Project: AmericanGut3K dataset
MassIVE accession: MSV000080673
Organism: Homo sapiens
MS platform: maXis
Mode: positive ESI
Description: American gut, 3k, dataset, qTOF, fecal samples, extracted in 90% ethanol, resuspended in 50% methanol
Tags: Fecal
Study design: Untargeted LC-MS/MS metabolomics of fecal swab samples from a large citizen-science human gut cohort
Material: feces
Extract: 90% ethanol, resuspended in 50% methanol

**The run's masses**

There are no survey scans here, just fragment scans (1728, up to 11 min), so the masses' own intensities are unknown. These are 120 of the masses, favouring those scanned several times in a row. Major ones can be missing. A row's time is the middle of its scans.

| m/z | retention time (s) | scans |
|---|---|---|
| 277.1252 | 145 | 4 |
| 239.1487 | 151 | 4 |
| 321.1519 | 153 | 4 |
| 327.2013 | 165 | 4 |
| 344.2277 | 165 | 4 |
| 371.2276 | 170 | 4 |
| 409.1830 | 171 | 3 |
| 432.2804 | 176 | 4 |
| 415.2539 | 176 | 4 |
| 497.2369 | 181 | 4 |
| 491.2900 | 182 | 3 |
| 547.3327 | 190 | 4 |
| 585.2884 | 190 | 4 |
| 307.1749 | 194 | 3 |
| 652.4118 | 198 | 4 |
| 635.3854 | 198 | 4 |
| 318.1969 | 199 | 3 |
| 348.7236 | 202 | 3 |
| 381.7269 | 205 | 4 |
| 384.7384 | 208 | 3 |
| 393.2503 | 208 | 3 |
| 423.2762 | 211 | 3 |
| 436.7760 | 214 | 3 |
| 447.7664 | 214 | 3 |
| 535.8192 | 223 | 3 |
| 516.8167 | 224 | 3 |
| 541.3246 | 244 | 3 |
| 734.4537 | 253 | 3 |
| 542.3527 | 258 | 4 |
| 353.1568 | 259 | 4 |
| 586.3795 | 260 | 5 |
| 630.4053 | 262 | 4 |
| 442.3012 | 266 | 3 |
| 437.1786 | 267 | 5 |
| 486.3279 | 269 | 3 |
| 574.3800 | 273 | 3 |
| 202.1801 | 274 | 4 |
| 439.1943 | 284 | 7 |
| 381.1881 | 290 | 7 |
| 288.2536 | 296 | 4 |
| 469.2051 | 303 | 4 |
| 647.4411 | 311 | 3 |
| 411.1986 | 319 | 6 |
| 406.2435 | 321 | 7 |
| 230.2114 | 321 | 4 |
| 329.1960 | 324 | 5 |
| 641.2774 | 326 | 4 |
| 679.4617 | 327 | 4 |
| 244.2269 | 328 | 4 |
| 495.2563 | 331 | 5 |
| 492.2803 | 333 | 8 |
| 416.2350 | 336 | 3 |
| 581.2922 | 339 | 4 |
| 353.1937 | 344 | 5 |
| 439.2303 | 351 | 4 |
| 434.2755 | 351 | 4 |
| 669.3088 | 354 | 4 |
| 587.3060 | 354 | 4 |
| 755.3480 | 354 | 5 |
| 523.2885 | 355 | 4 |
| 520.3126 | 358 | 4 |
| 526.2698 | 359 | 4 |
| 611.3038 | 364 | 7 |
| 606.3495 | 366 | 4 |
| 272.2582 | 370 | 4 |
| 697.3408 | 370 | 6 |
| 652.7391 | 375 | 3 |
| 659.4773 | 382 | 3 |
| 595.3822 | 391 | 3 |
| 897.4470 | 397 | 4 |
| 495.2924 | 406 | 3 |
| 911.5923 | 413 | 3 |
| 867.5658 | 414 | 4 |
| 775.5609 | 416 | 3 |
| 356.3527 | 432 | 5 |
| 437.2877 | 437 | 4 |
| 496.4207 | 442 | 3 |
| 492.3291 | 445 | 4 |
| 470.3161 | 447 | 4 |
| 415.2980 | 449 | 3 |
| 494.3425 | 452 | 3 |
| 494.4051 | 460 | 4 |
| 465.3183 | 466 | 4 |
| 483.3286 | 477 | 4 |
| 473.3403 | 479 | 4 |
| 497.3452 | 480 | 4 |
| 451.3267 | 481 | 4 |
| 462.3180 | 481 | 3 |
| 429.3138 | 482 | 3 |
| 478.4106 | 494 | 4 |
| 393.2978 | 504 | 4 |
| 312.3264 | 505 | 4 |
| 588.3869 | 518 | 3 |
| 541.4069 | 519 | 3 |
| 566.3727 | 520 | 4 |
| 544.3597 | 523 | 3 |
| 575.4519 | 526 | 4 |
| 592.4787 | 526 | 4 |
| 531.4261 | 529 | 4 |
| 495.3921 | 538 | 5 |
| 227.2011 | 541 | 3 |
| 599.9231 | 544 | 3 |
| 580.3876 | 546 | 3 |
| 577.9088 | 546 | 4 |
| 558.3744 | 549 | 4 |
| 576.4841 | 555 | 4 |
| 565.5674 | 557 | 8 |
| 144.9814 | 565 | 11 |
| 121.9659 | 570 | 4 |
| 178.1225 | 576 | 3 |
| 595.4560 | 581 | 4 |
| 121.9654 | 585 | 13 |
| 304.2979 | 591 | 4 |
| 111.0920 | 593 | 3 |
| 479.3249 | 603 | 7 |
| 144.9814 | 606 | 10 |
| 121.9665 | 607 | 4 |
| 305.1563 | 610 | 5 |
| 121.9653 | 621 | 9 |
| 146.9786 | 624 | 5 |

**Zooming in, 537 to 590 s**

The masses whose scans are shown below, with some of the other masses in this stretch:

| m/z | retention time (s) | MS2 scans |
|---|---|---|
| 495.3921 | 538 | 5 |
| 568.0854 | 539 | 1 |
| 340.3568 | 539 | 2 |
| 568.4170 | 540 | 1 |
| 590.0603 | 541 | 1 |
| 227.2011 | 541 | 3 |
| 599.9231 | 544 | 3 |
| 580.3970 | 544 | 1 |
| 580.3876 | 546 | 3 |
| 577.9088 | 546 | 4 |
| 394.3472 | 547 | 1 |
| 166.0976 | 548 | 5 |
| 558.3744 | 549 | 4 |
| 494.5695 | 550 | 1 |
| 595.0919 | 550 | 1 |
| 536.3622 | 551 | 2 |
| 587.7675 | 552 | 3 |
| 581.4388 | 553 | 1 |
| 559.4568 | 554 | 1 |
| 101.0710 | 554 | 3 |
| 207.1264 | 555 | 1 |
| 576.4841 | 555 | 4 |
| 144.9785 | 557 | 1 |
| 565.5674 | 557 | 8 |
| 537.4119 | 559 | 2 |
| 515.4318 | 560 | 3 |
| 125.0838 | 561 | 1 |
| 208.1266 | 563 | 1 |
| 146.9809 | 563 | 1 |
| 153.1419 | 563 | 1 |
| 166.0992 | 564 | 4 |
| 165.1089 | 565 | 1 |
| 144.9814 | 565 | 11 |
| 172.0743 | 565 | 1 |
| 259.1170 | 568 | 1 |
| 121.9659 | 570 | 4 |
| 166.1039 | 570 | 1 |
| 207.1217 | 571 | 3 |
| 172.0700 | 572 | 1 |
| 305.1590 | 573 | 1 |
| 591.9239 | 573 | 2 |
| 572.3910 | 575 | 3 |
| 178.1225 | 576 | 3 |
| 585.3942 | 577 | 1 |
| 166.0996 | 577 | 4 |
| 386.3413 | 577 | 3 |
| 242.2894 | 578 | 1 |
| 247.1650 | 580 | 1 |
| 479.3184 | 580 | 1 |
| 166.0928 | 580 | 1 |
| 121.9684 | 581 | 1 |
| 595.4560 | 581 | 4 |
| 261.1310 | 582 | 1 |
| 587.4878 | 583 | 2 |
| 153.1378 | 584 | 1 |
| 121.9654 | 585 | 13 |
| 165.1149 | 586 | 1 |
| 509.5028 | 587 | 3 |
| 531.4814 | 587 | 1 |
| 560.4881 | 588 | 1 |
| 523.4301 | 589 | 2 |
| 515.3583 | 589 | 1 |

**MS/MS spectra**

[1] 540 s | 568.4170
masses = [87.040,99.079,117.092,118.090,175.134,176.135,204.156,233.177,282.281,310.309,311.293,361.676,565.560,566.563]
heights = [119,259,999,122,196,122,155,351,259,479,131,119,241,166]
Ion formula probably C32H58NO7+. This scan alone may not settle the call.

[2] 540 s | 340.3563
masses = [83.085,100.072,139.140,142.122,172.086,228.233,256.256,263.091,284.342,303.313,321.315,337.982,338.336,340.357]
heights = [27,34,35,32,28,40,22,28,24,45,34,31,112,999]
Composition C22H46NO+; not identified further. This scan alone may not settle the call.

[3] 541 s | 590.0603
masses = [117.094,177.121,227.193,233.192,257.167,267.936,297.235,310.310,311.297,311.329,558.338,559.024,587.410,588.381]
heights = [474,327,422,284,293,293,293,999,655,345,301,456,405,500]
Reads as inorganic or metal-containing ion. This scan alone may not settle the call. (p = 0.66)

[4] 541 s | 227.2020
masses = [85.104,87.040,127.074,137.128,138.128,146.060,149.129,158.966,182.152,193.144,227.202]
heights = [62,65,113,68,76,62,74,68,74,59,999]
Ion formula probably C14H27O2+. This scan alone may not settle the call.

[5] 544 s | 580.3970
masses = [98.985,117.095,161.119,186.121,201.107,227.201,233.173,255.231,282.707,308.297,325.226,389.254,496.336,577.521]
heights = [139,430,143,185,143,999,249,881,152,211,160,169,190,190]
Ion formula probably C29H59NO8P+.

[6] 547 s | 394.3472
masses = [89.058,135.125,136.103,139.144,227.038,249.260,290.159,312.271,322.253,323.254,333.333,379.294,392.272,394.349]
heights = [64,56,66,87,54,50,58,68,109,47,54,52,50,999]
Composition C28H44N+; not identified further. This scan alone may not settle the call.

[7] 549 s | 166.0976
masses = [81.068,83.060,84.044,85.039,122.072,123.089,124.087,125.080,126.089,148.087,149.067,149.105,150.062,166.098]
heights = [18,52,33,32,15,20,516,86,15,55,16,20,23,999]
Ion C8H12N3O+, likely [M+H]+ of C8H11N3O; structure open. (p = 0.86).
Annotated peaks: 166.098 = C8H12N3O+ precursor; 148.087 = C8H10N3+; 124.087 = C6H10N3+; 85.039 = C3H5N2O+; 84.044 = C4H6NO+; 83.060 = C4H7N2+
Structure candidates for C8H11N3O [M+H]+, most likely first: N-(2,5-dimethylpyrimidin-4-yl)acetamide, CC(=O)Nc1nc(C)ncc1C (in silico) (0.09); CC(=O)Nc1cnc(C)nc1C (in silico) (0.04); CC(=O)Nc1nc(C)cnc1C (in silico) (0.04); something else (0.83)

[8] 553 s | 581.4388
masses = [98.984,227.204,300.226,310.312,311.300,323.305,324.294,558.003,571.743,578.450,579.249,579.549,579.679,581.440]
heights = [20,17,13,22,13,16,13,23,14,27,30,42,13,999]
Ion formula probably C32H62NaO7+. This scan alone may not settle the call.

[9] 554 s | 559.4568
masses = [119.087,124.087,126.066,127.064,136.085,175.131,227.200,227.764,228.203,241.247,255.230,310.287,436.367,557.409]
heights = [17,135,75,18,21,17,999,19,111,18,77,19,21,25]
Composition C32H63O7+; not identified further. This scan alone may not settle the call. (p = 0.96).
Annotated peaks: 255.230 = C16H31O2+; 227.200 = C14H27O2+

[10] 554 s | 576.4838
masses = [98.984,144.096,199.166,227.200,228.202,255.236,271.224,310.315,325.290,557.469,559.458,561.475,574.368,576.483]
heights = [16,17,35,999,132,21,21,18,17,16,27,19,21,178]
Ion formula probably C32H66NO7+. Another ion of the same compound would help confirm this. (p = 0.83).
Annotated peaks: 576.483 = C32H66NO7+ precursor; 227.200 = C14H27O2+

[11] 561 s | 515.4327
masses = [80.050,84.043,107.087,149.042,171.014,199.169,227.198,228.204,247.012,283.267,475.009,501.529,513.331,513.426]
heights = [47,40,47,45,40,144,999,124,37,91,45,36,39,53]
Ion formula probably C30H59O6+. This scan alone may not settle the call. Some main peaks are unassigned, so the spectrum may be mixed.

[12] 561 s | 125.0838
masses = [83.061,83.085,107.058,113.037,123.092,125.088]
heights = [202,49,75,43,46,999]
By mass alone: 83.085 C6H11+, 83.061 C4H7N2+. Formula: undetermined. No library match.

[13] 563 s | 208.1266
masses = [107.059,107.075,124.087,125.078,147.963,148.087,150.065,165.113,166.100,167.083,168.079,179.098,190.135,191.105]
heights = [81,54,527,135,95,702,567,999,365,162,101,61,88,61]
Ion formula probably C10H15N4O+. What was isolated is the M+1 isotope of that ion. (p = 0.70)

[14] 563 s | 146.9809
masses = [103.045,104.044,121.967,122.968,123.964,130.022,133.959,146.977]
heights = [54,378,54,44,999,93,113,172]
Reads as inorganic or metal-containing ion. (p = 0.80)

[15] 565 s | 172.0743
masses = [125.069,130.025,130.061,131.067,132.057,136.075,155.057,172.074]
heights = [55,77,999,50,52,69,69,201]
Ion C6H10N3O3+, likely [M+H]+ of C6H9N3O3; structure open. (p = 0.83).
Annotated peaks: 130.061 = C4H8N3O2+; 130.025 = C3H4N3O3+

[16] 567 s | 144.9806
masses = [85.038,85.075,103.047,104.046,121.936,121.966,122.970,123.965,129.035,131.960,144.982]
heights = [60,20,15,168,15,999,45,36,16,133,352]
Ion formula probably C2H7ClO3P+. This scan alone may not settle the call. Some main peaks are unassigned, so the spectrum may be mixed.

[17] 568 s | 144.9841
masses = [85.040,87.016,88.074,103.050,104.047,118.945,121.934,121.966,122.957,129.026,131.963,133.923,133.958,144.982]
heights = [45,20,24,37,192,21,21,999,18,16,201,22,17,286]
Ion formula probably C5H2N2NaS+. This scan alone may not settle the call. Some main peaks are unassigned, so the spectrum may be mixed.

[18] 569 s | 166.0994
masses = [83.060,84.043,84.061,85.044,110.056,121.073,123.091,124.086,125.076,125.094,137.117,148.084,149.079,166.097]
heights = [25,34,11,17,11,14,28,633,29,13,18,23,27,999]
Ion C8H12N3O+, likely [M+H]+ of C8H11N3O; structure open. (p = 0.81).
Annotated peaks: 166.097 = C8H12N3O+ precursor; 124.086 = C6H10N3+; 123.091 = C7H11N2+; 84.043 = C4H6NO+; 83.060 = C4H7N2+
Structure candidates for C8H11N3O [M+H]+, most likely first: N-(2,4-diaminophenyl)acetamide, CC(=O)Nc1ccc(N)cc1N (0.06); CC(=O)Nc1ccc(C)c(N)n1 (in silico) (0.05); CC(=O)Nc1nc(N)ccc1C (in silico) (0.04); CC(=O)Nc1cc(C)cc(N)n1 (in silico) (0.04); something else (0.81)

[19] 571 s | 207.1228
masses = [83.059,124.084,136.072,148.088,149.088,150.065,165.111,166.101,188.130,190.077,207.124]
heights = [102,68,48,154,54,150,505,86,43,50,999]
Composition C10H15N4O+; not identified further. This scan alone may not settle the call.

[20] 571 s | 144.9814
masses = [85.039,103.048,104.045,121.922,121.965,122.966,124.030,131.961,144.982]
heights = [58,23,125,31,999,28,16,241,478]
Ion formula probably C2H7ClO3P+. This scan alone may not settle the call. Some main peaks are unassigned, so the spectrum may be mixed.

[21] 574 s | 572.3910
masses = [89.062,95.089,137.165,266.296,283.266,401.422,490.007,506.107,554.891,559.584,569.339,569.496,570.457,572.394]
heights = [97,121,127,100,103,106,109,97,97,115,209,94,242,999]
Formula: undetermined. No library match.

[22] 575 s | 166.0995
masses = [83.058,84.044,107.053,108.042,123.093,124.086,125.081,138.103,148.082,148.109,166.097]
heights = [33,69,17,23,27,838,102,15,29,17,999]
Formula: undetermined. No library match.

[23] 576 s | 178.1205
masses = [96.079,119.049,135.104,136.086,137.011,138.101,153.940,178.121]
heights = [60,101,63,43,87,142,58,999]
Ion formula probably C9H17NNaO+. This scan alone may not settle the call.

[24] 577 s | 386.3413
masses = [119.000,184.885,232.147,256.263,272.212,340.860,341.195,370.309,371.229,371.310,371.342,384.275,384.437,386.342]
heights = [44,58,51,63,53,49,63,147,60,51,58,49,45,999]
Ion formula probably C26H44NO+. This scan alone may not settle the call.

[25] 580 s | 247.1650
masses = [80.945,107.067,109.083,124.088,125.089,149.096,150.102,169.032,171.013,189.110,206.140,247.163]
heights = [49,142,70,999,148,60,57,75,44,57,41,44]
Composition C12H19N6+; not identified further. This scan alone may not settle the call. (p = 0.91).
Annotated peaks: 247.163 = C12H19N6+ precursor; 206.140 = C10H16N5+; 150.102 = C8H12N3+; 124.088 = C6H10N3+

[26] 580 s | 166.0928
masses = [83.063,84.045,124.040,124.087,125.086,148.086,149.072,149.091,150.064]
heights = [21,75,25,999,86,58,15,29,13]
Formula: undetermined. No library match.

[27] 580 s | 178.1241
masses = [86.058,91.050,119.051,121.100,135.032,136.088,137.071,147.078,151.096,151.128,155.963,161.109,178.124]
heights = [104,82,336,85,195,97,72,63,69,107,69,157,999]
Mass differences fit C3H9N to 119.051. Formula: undetermined. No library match.

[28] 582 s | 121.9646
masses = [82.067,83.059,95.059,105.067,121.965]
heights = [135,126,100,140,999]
Reads as inorganic or metal-containing ion. This scan alone may not settle the call. (p = 0.56)

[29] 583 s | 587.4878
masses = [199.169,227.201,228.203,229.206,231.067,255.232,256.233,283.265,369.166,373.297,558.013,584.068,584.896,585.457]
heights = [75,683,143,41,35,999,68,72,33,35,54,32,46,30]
Ion formula probably C34H67O7+. This scan alone may not settle the call. (p = 0.81).
Annotated peaks: 255.232 = C16H31O2+; 227.201 = C14H27O2+; 199.169 = C12H23O2+

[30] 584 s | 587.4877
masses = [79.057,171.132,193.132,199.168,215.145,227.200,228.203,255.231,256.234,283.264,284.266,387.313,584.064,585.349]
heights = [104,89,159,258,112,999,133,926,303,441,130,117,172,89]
Ion formula probably C34H67O7+. This scan alone may not settle the call. (p = 0.81).
Annotated peaks: 255.231 = C16H31O2+; 227.200 = C14H27O2+; 199.168 = C12H23O2+

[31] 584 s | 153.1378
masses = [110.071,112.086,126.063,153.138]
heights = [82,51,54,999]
Ion formula probably C9H17N2+. This scan alone may not settle the call.

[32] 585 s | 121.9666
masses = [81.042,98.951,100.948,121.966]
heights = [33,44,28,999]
Reads as inorganic or metal-containing ion. This scan alone may not settle the call. (p = 0.54)

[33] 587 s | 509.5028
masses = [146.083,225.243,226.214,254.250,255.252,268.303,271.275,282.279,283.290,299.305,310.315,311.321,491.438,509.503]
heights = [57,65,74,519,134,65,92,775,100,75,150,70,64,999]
Ion formula probably C32H65N2O2+. This scan alone may not settle the call.

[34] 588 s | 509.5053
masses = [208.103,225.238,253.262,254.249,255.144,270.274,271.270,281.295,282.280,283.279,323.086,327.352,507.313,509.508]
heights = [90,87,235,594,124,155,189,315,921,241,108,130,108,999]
Formula candidates: C32H65N2O2+ 0.14. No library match.

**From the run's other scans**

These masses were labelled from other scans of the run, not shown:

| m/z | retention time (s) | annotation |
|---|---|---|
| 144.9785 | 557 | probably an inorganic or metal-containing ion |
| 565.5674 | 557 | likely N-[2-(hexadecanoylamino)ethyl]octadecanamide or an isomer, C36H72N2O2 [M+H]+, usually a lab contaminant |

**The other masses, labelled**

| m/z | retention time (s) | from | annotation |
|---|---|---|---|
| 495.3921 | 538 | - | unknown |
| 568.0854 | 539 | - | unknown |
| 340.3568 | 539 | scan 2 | probably C22H46NO+ |
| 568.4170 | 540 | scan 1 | tentatively C32H58NO7+ |
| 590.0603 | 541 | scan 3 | probably an inorganic or metal-containing ion |
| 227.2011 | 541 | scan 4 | tentatively C14H27O2+ |
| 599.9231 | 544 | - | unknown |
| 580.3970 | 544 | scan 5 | tentatively C29H59NO8P+ |
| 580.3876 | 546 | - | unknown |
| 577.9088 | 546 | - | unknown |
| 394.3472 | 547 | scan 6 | probably C28H44N+ |
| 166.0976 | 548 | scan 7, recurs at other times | probably C8H11N3O [M+H]+ (perhaps background, or a peak's tail) |
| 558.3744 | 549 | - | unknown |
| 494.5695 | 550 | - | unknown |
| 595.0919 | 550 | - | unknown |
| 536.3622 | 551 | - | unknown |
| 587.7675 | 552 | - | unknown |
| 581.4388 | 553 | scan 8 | tentatively C32H62NaO7+ |
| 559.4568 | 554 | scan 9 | probably C32H63O7+ |
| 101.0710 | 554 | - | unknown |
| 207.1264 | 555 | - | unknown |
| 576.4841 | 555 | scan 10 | tentatively C32H66NO7+ |
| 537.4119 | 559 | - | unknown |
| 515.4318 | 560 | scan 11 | tentatively C30H59O6+ (the spectrum may be mixed) |
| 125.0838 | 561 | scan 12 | unknown |
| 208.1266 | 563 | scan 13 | perhaps an isotope peak of C10H15N4O+ |
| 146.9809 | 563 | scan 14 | probably an inorganic or metal-containing ion |
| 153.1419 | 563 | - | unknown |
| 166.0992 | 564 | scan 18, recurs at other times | probably C8H11N3O [M+H]+ (perhaps background, or a peak's tail) |
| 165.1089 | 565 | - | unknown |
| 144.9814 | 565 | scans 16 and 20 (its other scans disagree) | tentatively C2H7ClO3P+ (the spectrum may be mixed) |
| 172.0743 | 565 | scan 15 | probably C6H9N3O3 [M+H]+ |
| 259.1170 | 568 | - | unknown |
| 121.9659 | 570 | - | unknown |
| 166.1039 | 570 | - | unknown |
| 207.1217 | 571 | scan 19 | probably C10H15N4O+ |
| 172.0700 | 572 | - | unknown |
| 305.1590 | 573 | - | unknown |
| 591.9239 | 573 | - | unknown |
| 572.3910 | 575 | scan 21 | unknown |
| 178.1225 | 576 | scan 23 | tentatively C9H17NNaO+ |
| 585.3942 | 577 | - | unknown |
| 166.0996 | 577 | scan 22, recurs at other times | unknown (perhaps background, or a peak's tail) |
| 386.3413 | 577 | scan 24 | tentatively C26H44NO+ |
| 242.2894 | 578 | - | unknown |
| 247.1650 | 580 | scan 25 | probably C12H19N6+ |
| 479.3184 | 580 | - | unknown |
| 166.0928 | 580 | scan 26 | unknown |
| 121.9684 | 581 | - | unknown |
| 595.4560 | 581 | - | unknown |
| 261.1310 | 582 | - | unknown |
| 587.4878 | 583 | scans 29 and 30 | tentatively C34H67O7+ |
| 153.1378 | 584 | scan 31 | tentatively C9H17N2+ |
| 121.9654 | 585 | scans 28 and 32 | probably an inorganic or metal-containing ion |
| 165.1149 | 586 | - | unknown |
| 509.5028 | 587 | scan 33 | tentatively C32H65N2O2+ |
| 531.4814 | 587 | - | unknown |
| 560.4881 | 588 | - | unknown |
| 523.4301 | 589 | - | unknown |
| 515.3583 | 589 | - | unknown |